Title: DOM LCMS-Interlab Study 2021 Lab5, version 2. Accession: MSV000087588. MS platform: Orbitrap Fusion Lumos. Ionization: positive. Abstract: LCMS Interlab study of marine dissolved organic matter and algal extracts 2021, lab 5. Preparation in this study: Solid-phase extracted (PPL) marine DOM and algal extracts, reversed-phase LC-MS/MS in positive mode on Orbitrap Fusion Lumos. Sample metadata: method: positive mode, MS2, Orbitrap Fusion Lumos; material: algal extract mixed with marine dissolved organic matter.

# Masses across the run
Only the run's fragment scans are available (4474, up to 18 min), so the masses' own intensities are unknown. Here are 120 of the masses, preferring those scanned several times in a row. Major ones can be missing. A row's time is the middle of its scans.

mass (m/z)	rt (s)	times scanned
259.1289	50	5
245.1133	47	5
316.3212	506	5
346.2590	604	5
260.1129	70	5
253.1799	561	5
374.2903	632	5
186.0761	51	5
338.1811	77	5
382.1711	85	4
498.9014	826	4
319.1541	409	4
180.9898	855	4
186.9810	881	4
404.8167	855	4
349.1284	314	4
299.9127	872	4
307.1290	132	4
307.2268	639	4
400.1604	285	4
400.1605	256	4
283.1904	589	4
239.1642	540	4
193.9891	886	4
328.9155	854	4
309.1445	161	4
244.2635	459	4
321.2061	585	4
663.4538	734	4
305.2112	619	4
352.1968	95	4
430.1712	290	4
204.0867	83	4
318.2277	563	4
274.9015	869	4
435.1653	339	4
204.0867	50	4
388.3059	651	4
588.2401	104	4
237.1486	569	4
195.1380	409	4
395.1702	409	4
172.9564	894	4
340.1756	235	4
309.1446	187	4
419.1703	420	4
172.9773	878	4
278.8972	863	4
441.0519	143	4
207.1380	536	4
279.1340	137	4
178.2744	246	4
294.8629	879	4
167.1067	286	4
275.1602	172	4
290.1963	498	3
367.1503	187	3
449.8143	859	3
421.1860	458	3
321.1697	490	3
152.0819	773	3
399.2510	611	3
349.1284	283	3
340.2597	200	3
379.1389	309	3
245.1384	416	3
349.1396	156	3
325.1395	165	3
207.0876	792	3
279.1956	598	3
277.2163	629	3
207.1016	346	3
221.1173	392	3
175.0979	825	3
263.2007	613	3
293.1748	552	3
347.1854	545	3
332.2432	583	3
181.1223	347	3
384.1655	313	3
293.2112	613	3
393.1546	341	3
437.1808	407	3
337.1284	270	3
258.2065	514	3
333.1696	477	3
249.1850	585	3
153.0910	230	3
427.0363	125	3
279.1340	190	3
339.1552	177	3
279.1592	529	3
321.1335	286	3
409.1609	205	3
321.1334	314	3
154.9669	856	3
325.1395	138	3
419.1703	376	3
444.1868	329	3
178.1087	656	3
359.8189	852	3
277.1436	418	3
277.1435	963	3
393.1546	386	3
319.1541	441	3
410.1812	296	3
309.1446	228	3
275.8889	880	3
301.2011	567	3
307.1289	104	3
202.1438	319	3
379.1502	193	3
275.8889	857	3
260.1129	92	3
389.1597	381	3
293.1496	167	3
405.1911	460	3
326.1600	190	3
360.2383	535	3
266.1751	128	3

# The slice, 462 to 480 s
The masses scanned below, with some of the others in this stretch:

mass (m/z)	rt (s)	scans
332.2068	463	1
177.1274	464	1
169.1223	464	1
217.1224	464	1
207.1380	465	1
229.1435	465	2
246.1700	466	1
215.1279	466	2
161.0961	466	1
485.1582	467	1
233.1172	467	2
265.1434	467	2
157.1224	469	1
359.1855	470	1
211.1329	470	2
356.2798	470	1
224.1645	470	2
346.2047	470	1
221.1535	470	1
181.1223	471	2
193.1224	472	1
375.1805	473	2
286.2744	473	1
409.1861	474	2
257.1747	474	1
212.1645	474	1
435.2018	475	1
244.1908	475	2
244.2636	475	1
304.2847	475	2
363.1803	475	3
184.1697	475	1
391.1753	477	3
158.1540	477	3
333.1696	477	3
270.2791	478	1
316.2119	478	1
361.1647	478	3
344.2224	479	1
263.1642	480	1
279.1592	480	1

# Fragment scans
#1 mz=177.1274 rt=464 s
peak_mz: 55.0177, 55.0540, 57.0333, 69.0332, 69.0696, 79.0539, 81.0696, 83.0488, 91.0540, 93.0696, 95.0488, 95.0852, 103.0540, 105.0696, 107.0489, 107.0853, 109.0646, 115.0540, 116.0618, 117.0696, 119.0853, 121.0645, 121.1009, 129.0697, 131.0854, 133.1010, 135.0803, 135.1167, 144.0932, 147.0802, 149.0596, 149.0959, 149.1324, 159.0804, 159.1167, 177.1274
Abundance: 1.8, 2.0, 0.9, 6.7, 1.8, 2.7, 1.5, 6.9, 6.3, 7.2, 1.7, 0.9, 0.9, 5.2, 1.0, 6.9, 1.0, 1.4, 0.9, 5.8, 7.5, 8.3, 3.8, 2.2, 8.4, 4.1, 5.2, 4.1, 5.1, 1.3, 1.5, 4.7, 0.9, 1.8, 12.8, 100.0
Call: Composition C12H17O+; not identified further. Confidence 1.00. Class: Organooxygen compounds.
Fragment ions: 55.0177: C3H3O+; 55.0540: C4H7+; 57.0333: C3H5O+; 69.0332: C4H5O+; 69.0696: C5H9+; 79.0539: C6H7+; 81.0696: C6H9+; 83.0488: C5H7O+; 91.0540: C7H7+; 93.0696: C7H9+; 95.0488: C6H7O+; 95.0852: C7H11+; 103.0540: C8H7+; 105.0696: C8H9+; 107.0489: C7H7O+; 107.0853: C8H11+; 109.0646: C7H9O+; 115.0540: C9H7+; 117.0696: C9H9+; 119.0853: C9H11+; 121.0645: C8H9O+; 121.1009: C9H13+; 129.0697: C10H9+; 131.0854: C10H11+; 133.1010: C10H13+; 135.0803: C9H11O+; 135.1167: C10H15+; 144.0932: C11H12+•; 147.0802: C10H11O+; 149.0959: C10H13O+; 149.1324: C11H17+; 159.1167: C12H15+; 177.1274: C12H17O+ precursor

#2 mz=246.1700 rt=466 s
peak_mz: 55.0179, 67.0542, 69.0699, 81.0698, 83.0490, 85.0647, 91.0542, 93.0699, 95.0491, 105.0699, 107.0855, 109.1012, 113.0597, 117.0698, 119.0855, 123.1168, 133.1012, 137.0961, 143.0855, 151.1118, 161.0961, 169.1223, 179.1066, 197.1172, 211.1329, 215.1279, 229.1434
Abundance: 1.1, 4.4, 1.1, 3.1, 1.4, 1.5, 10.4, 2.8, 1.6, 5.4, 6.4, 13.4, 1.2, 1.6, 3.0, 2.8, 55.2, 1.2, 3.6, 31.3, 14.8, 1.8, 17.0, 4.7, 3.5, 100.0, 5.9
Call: Composition C12H24NO4+; not identified further. Confidence 1.00.
Fragment ions: 67.0542: C5H7+; 91.0542: C7H7+; 105.0699: C8H9+; 107.0855: C8H11+; 109.1012: C8H13+; 133.1012: C10H13+; 151.1118: C10H15O+; 161.0961: C11H13O+; 179.1066: C11H15O2+; 197.1172: C11H17O3+; 215.1279: C11H19O4+; 229.1434: C12H21O4+

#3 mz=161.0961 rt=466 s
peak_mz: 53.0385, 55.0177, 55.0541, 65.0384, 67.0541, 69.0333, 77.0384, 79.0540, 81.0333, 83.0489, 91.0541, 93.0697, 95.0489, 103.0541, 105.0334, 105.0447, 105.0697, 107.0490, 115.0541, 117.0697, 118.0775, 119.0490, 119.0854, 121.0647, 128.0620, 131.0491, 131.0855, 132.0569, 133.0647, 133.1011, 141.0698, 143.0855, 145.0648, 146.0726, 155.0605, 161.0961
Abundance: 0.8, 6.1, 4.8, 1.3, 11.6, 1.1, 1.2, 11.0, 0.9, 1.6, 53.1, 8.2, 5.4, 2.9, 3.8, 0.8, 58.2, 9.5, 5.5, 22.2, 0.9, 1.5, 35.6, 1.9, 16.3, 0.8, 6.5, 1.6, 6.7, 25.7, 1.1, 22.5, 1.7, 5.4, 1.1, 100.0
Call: Composition C11H13O+; not identified further. Confidence 1.00.
Fragment ions: 55.0177: C3H3O+; 55.0541: C4H7+; 67.0541: C5H7+; 79.0540: C6H7+; 91.0541: C7H7+; 93.0697: C7H9+; 95.0489: C6H7O+; 103.0541: C8H7+; 105.0334: C7H5O+; 105.0697: C8H9+; 107.0490: C7H7O+; 115.0541: C9H7+; 117.0697: C9H9+; 119.0854: C9H11+; 128.0620: C10H8+•; 131.0855: C10H11+; 133.0647: C9H9O+; 133.1011: C10H13+; 143.0855: C11H11+; 161.0961: C11H13O+ precursor

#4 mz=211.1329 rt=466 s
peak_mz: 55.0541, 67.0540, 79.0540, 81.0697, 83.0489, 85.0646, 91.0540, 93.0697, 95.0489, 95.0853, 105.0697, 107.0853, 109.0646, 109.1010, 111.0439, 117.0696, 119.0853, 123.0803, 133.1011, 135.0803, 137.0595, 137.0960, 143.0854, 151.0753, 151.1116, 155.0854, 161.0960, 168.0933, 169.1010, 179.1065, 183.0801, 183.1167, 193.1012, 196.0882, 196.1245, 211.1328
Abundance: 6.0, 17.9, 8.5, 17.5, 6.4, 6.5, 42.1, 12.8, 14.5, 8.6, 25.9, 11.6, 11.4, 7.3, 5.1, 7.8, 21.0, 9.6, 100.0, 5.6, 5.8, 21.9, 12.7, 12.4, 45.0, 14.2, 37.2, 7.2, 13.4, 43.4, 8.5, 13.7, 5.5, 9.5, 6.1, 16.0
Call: Composition C12H19O3+; not identified further. Confidence 1.00.
Fragment ions: 55.0541: C4H7+; 67.0540: C5H7+; 79.0540: C6H7+; 81.0697: C6H9+; 83.0489: C5H7O+; 85.0646: C5H9O+; 91.0540: C7H7+; 93.0697: C7H9+; 95.0489: C6H7O+; 95.0853: C7H11+; 105.0697: C8H9+; 107.0853: C8H11+; 109.0646: C7H9O+; 109.1010: C8H13+; 111.0439: C6H7O2+; 117.0696: C9H9+; 119.0853: C9H11+; 123.0803: C8H11O+; 133.1011: C10H13+; 135.0803: C9H11O+; 137.0595: C8H9O2+; 137.0960: C9H13O+; 143.0854: C11H11+; 151.0753: C9H11O2+; 151.1116: C10H15O+; 161.0960: C11H13O+; 179.1065: C11H15O2+; 211.1328: C12H19O3+ precursor

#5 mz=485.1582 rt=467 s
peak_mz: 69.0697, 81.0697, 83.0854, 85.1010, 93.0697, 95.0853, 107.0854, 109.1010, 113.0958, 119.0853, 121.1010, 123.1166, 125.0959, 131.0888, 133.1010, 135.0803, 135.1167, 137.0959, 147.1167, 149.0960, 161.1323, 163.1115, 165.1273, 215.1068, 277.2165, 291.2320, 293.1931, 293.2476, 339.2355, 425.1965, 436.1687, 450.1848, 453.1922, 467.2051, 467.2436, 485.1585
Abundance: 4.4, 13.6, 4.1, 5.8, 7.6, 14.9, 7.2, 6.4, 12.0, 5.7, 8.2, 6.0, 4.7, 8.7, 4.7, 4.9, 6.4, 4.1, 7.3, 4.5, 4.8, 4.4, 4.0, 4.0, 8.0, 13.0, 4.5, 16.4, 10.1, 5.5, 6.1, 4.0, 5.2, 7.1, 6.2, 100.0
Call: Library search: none. No formula scored well. Fragments with one fitting formula: 165.1273 C11H17O+, 163.1115 C11H15O+, 161.1323 C12H17+, 149.0960 C10H13O+, 147.1167 C11H15+, 137.0959 C9H13O+, 135.1167 C10H15+, 135.0803 C9H11O+, 133.1010 C10H13+, 125.0959 C8H13O+, 123.1166 C9H15+, 121.1010 C9H13+, 119.0853 C9H11+, 113.0958 C7H13O+, 109.1010 C8H13+, 107.0854 C8H11+, 95.0853 C7H11+, 93.0697 C7H9+, 85.1010 C6H13+, 83.0854 C6H11+, 81.0697 C6H9+, 69.0697 C5H9+.

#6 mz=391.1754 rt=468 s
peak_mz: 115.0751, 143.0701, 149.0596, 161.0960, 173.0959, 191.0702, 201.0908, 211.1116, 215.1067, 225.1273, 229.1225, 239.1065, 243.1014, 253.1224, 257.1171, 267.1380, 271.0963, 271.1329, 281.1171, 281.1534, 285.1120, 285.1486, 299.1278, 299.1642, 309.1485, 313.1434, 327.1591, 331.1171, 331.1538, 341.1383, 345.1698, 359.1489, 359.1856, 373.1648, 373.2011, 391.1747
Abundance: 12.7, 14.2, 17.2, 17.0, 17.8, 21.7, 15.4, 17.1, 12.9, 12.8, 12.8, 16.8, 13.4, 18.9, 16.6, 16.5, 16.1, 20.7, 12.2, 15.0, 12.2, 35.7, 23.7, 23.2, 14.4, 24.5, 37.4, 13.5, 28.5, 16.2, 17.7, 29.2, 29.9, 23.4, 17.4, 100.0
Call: Composition C21H27O7+; not identified further. Confidence 1.00.
Fragment ions: 115.0751: C6H11O2+; 143.0701: C7H11O3+; 149.0596: C9H9O2+; 161.0960: C11H13O+; 173.0959: C12H13O+; 191.0702: C11H11O3+; 201.0908: C13H13O2+; 211.1116: C15H15O+; 215.1067: C14H15O2+; 225.1273: C16H17O+; 229.1225: C15H17O2+; 239.1065: C16H15O2+; 243.1014: C15H15O3+; 253.1224: C17H17O2+; 257.1171: C16H17O3+; 267.1380: C18H19O2+; 271.0963: C16H15O4+; 271.1329: C17H19O3+; 281.1171: C18H17O3+; 281.1534: C19H21O2+; 285.1120: C17H17O4+; 285.1486: C18H21O3+; 299.1278: C18H19O4+; 299.1642: C19H23O3+; 309.1485: C20H21O3+; 313.1434: C19H21O4+; 327.1591: C20H23O4+; 331.1171: C18H19O6+; 331.1538: C19H23O5+; 341.1383: C20H21O5+; 345.1698: C20H25O5+; 359.1489: C20H23O6+; 373.1648: C21H25O6+; 391.1747: C21H27O7+ precursor

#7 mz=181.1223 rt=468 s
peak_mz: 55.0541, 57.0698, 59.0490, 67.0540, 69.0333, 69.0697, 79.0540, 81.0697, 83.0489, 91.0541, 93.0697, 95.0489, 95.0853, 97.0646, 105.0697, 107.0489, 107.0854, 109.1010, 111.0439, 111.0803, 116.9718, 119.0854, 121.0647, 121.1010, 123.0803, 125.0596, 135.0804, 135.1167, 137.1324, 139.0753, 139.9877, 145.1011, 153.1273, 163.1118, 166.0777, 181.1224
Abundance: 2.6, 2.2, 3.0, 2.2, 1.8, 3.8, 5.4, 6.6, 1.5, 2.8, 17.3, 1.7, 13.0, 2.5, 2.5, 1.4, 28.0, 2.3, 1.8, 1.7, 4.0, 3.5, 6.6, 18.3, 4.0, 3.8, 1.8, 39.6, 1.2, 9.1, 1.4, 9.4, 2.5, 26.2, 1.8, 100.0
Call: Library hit: Dihydroactinidiolide; C11H16O2; [M+H]+; CC1(C)CCCC2(C)OC(=O)C=C12. A positional isomer or stereoisomer could give the same spectrum.
Fragment ions: 55.0541: C4H7+; 57.0698: C4H9+; 59.0490: C3H7O+; 67.0540: C5H7+; 69.0333: C4H5O+; 69.0697: C5H9+; 79.0540: C6H7+; 81.0697: C6H9+; 91.0541: C7H7+; 93.0697: C7H9+; 95.0853: C7H11+; 97.0646: C6H9O+; 105.0697: C8H9+; 107.0489: C7H7O+; 107.0854: C8H11+; 109.1010: C8H13+; 111.0439: C6H7O2+; 119.0854: C9H11+; 121.0647: C8H9O+; 121.1010: C9H13+; 123.0803: C8H11O+; 125.0596: C7H9O2+; 135.1167: C10H15+; 137.1324: C10H17+; 139.0753: C8H11O2+; 145.1011: C11H13+; 153.1273: C10H17O+; 163.1118: C11H15O+; 181.1224: C11H17O2+ precursor

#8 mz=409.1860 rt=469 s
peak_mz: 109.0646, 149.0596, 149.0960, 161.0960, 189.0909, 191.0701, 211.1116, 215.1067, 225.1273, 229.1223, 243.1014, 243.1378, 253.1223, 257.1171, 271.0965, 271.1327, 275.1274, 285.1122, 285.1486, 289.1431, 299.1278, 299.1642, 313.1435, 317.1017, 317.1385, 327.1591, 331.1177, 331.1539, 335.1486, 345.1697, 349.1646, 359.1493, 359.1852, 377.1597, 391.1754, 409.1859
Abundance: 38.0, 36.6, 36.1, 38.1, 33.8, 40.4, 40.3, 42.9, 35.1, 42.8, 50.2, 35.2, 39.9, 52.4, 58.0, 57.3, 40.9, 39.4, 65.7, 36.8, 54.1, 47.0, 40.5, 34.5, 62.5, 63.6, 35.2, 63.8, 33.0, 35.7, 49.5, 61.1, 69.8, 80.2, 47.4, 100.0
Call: C21H29O8+; most likely C21H28O8 as [M+H]+. No structure assigned. Confidence 0.91.
Fragment ions: 109.0646: C7H9O+; 149.0596: C9H9O2+; 149.0960: C10H13O+; 161.0960: C11H13O+; 189.0909: C12H13O2+; 191.0701: C11H11O3+; 211.1116: C15H15O+; 215.1067: C14H15O2+; 225.1273: C16H17O+; 229.1223: C15H17O2+; 243.1014: C15H15O3+; 243.1378: C16H19O2+; 257.1171: C16H17O3+; 271.1327: C17H19O3+; 275.1274: C16H19O4+; 285.1486: C18H21O3+; 289.1431: C17H21O4+; 299.1278: C18H19O4+; 299.1642: C19H23O3+; 313.1435: C19H21O4+; 317.1385: C18H21O5+; 327.1591: C20H23O4+; 331.1177: C18H19O6+; 331.1539: C19H23O5+; 335.1486: C18H23O6+; 345.1697: C20H25O5+; 349.1646: C19H25O6+; 359.1493: C20H23O6+; 377.1597: C20H25O7+; 391.1754: C21H27O7+; 409.1859: C21H29O8+ precursor

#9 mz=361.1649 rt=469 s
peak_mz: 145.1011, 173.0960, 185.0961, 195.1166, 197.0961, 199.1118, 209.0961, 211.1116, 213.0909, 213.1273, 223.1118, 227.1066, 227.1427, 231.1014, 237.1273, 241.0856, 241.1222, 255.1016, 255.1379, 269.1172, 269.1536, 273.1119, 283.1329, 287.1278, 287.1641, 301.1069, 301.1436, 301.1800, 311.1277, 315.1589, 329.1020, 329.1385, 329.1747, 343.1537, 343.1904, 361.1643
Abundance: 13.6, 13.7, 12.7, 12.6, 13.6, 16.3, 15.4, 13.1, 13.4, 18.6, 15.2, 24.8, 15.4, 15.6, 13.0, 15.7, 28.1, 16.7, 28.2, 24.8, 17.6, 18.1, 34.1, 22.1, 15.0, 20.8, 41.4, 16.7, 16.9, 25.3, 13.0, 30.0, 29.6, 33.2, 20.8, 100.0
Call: Composition C20H25O6+; not identified further. Confidence 1.00.
Fragment ions: 145.1011: C11H13+; 173.0960: C12H13O+; 185.0961: C13H13O+; 195.1166: C15H15+; 197.0961: C14H13O+; 199.1118: C14H15O+; 209.0961: C15H13O+; 211.1116: C15H15O+; 213.0909: C14H13O2+; 213.1273: C15H17O+; 223.1118: C16H15O+; 227.1066: C15H15O2+; 227.1427: C16H19O+; 231.1014: C14H15O3+; 237.1273: C17H17O+; 241.0856: C15H13O3+; 241.1222: C16H17O2+; 255.1016: C16H15O3+; 255.1379: C17H19O2+; 269.1172: C17H17O3+; 269.1536: C18H21O2+; 273.1119: C16H17O4+; 283.1329: C18H19O3+; 287.1278: C17H19O4+; 287.1641: C18H23O3+; 301.1069: C17H17O5+; 301.1436: C18H21O4+; 311.1277: C19H19O4+; 315.1589: C19H23O4+; 329.1385: C19H21O5+; 343.1537: C20H23O5+; 361.1643: C20H25O6+ precursor

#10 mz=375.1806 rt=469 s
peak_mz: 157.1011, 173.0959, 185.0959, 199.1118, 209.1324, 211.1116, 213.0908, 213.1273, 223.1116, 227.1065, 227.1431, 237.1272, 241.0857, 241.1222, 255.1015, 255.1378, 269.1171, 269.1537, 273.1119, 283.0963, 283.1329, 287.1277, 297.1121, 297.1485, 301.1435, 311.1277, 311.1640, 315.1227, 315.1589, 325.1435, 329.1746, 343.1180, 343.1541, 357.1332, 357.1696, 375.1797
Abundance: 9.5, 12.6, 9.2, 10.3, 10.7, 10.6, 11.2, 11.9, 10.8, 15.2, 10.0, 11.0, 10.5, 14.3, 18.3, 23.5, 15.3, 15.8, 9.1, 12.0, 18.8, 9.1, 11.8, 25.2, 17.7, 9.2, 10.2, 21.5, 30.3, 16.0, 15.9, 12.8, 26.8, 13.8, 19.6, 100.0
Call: Composition C21H27O6+; not identified further. Confidence 1.00.
Fragment ions: 157.1011: C12H13+; 173.0959: C12H13O+; 185.0959: C13H13O+; 199.1118: C14H15O+; 209.1324: C16H17+; 211.1116: C15H15O+; 213.0908: C14H13O2+; 213.1273: C15H17O+; 223.1116: C16H15O+; 227.1065: C15H15O2+; 227.1431: C16H19O+; 237.1272: C17H17O+; 241.0857: C15H13O3+; 241.1222: C16H17O2+; 255.1015: C16H15O3+; 255.1378: C17H19O2+; 269.1171: C17H17O3+; 269.1537: C18H21O2+; 273.1119: C16H17O4+; 283.1329: C18H19O3+; 287.1277: C17H19O4+; 297.1121: C18H17O4+; 297.1485: C19H21O3+; 301.1435: C18H21O4+; 311.1277: C19H19O4+; 311.1640: C20H23O3+; 315.1227: C18H19O5+; 315.1589: C19H23O4+; 325.1435: C20H21O4+; 329.1746: C20H25O4+; 343.1541: C20H23O5+; 357.1696: C21H25O5+; 375.1797: C21H27O6+ precursor

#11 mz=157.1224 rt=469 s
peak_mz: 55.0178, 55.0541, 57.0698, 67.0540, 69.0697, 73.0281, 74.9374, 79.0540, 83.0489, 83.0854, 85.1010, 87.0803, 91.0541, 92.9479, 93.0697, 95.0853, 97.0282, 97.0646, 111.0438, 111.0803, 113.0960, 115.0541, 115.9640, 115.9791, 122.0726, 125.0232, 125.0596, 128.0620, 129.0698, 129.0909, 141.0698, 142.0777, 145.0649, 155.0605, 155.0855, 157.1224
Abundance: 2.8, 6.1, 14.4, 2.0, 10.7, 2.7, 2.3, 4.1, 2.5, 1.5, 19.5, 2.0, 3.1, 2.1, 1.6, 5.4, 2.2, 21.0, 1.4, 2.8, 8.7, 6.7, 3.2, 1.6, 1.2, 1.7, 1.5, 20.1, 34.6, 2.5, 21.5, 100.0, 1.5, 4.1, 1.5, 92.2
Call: Ion formula probably C9H17O2+.

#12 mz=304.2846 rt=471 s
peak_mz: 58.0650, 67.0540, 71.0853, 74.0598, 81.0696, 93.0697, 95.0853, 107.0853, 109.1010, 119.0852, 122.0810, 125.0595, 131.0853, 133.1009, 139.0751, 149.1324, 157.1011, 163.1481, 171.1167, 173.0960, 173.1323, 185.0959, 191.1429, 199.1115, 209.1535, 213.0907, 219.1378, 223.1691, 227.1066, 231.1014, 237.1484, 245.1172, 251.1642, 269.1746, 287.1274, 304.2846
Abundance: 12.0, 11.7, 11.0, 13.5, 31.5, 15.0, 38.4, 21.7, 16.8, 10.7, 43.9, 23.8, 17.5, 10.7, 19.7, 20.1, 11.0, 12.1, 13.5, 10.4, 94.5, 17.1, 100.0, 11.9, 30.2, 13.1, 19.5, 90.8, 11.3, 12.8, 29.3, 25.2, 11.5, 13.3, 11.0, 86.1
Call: Ion formula probably C17H38NO3+. Some main peaks are unassigned, so the spectrum may be mixed.

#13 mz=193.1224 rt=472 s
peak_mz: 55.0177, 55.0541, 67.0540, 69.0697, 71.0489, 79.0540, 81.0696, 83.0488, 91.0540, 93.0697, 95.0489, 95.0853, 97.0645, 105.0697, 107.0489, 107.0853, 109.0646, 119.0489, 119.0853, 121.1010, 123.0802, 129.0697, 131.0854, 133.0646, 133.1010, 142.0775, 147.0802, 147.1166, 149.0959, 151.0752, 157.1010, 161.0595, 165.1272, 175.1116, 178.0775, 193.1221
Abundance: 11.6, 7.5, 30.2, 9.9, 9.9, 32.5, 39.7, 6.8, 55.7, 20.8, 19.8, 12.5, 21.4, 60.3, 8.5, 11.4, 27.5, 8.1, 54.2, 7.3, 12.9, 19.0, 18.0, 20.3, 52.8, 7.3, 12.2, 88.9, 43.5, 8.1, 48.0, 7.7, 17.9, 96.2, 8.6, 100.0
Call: Composition C12H17O2+; not identified further. Confidence 1.00.
Fragment ions: 55.0177: C3H3O+; 55.0541: C4H7+; 67.0540: C5H7+; 69.0697: C5H9+; 71.0489: C4H7O+; 79.0540: C6H7+; 81.0696: C6H9+; 83.0488: C5H7O+; 91.0540: C7H7+; 93.0697: C7H9+; 95.0489: C6H7O+; 95.0853: C7H11+; 97.0645: C6H9O+; 105.0697: C8H9+; 107.0489: C7H7O+; 107.0853: C8H11+; 109.0646: C7H9O+; 119.0489: C8H7O+; 119.0853: C9H11+; 121.1010: C9H13+; 123.0802: C8H11O+; 129.0697: C10H9+; 131.0854: C10H11+; 133.0646: C9H9O+; 133.1010: C10H13+; 147.0802: C10H11O+; 147.1166: C11H15+; 149.0959: C10H13O+; 151.0752: C9H11O2+; 157.1010: C12H13+; 165.1272: C11H17O+; 175.1116: C12H15O+; 193.1221: C12H17O2+ precursor

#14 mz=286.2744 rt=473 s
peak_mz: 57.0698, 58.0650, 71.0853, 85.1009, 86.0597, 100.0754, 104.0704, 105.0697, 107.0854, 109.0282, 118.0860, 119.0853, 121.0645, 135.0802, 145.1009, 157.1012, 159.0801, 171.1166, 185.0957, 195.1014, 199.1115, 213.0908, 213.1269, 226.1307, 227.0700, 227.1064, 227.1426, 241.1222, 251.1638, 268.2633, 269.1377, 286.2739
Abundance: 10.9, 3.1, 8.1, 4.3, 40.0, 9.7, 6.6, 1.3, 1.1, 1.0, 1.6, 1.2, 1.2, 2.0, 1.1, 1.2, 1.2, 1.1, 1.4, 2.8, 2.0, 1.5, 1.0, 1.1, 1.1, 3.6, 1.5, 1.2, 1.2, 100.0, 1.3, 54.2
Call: C17H36NO2+; most likely C17H35NO2 as [M+H]+. No structure assigned. Confidence 0.88.
Fragment ions: 57.0698: C4H9+; 71.0853: C5H11+; 85.1009: C6H13+; 86.0597: C4H8NO+; 100.0754: C5H10NO+; 104.0704: C4H10NO2+; 268.2633: C17H34NO+; 286.2739: C17H36NO2+ precursor

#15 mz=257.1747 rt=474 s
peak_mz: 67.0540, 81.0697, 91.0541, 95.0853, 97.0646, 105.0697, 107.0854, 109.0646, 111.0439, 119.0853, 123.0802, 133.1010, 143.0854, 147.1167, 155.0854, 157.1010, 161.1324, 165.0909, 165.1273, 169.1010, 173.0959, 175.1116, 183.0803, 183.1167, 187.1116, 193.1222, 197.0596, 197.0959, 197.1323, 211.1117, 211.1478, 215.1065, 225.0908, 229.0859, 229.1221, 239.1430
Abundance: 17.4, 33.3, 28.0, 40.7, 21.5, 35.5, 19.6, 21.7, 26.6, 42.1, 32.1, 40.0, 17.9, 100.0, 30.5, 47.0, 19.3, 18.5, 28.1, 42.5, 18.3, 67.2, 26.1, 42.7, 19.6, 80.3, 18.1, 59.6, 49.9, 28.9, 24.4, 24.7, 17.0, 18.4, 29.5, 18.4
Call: C14H25O4+; most likely C14H24O4 as [M+H]+. No structure assigned. Confidence 0.79.
Fragment ions: 67.0540: C5H7+; 81.0697: C6H9+; 91.0541: C7H7+; 95.0853: C7H11+; 97.0646: C6H9O+; 105.0697: C8H9+; 107.0854: C8H11+; 109.0646: C7H9O+; 111.0439: C6H7O2+; 119.0853: C9H11+; 123.0802: C8H11O+; 133.1010: C10H13+; 143.0854: C11H11+; 147.1167: C11H15+; 155.0854: C12H11+; 157.1010: C12H13+; 161.1324: C12H17+; 165.1273: C11H17O+; 169.1010: C13H13+; 173.0959: C12H13O+; 175.1116: C12H15O+; 187.1116: C13H15O+; 193.1222: C12H17O2+

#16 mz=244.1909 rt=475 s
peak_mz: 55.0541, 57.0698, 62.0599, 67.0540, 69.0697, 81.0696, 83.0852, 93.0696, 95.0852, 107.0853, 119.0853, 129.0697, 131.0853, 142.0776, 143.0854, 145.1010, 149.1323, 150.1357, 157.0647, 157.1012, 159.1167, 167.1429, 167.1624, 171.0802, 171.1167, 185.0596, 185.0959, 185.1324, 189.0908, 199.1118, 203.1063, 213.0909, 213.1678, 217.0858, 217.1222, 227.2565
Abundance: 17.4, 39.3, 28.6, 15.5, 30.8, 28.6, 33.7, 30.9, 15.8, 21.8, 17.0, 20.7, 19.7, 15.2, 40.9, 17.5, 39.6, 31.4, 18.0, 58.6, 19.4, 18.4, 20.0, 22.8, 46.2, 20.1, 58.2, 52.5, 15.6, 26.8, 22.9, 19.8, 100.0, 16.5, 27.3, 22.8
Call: Composition C13H26NO3+; not identified further. A better scan would help confirm this. Some main peaks are unassigned, so the spectrum may be mixed.

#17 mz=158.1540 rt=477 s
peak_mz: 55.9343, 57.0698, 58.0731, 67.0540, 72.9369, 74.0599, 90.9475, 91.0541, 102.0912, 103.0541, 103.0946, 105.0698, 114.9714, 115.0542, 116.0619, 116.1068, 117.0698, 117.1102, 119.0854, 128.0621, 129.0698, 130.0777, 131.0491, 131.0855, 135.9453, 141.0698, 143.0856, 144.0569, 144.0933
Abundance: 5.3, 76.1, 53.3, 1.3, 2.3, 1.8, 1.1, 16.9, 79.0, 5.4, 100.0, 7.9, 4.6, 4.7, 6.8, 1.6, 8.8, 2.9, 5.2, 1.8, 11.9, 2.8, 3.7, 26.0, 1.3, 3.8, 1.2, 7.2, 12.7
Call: C9H20NO+; most likely C9H19NO as [M+H]+. No structure assigned. Some main peaks are unassigned, so the spectrum may be mixed.

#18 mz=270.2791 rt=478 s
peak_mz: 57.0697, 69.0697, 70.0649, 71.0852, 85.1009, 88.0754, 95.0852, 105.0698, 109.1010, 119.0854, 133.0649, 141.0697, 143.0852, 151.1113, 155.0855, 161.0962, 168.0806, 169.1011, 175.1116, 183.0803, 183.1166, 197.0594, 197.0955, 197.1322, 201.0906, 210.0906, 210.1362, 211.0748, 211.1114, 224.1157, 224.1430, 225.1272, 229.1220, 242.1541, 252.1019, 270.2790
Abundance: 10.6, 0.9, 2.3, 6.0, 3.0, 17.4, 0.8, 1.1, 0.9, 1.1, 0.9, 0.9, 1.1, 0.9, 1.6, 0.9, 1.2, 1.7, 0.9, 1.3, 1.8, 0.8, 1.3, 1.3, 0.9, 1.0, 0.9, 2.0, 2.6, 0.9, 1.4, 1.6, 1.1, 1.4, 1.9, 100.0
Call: C17H36NO+; most likely C17H35NO as [M+H]+. No structure assigned. Confidence 0.85.
Fragment ions: 57.0697: C4H9+; 69.0697: C5H9+; 70.0649: C4H8N+; 71.0852: C5H11+; 85.1009: C6H13+; 88.0754: C4H10NO+; 95.0852: C7H11+; 109.1010: C8H13+; 270.2790: C17H36NO+ precursor
Structure candidates for C17H35NO [M+H]+, most likely first: 4-tridecylmorpholine, CCCCCCCCCCCCCN1CCOCC1, p=0.10; none of these, p=0.90

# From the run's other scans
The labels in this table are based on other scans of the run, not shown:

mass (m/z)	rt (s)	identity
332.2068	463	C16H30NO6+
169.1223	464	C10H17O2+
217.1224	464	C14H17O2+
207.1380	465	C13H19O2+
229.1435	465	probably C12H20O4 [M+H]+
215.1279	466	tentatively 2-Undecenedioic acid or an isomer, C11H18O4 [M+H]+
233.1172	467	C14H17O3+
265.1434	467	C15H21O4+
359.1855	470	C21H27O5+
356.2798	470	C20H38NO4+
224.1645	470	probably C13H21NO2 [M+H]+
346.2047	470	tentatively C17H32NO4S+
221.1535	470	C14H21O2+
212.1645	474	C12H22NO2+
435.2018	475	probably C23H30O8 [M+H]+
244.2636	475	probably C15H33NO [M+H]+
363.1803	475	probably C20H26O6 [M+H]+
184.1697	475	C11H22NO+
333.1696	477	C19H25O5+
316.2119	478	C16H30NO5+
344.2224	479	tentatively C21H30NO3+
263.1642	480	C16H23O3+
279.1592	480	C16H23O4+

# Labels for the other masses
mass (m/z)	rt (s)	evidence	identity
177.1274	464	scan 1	C12H17O+
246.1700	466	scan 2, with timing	probably [M+NH4]+ of the molecule that gives 229.1435 (C12H20O4)
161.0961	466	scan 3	C11H13O+
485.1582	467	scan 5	unassigned
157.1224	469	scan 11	tentatively C9H17O2+
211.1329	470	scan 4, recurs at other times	C12H19O3+ (perhaps background, or a peak's tail)
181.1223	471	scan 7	putatively Dihydroactinidiolide, C11H16O2 [M+H]+
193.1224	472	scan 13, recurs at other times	C12H17O2+ (perhaps background, or a peak's tail)
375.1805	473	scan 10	C21H27O6+
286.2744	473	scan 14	probably C17H35NO2 [M+H]+
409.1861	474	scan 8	probably C21H28O8 [M+H]+
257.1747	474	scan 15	probably C14H24O4 [M+H]+
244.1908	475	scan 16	probably C13H26NO3+ (the spectrum may be mixed)
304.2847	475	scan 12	tentatively C17H38NO3+ (the spectrum may be mixed)
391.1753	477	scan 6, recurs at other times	C21H27O7+ (perhaps background, or a peak's tail)
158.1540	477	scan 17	probably C9H19NO [M+H]+ (the spectrum may be mixed)
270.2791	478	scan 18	probably C17H35NO [M+H]+
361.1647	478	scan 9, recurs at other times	C20H25O6+ (perhaps background, or a peak's tail)

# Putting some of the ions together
- At 465 s, 2 masses probably come from one molecule, C12H20O4: 229.1435 [M+H]+ and 246.1700 [M+NH4]+.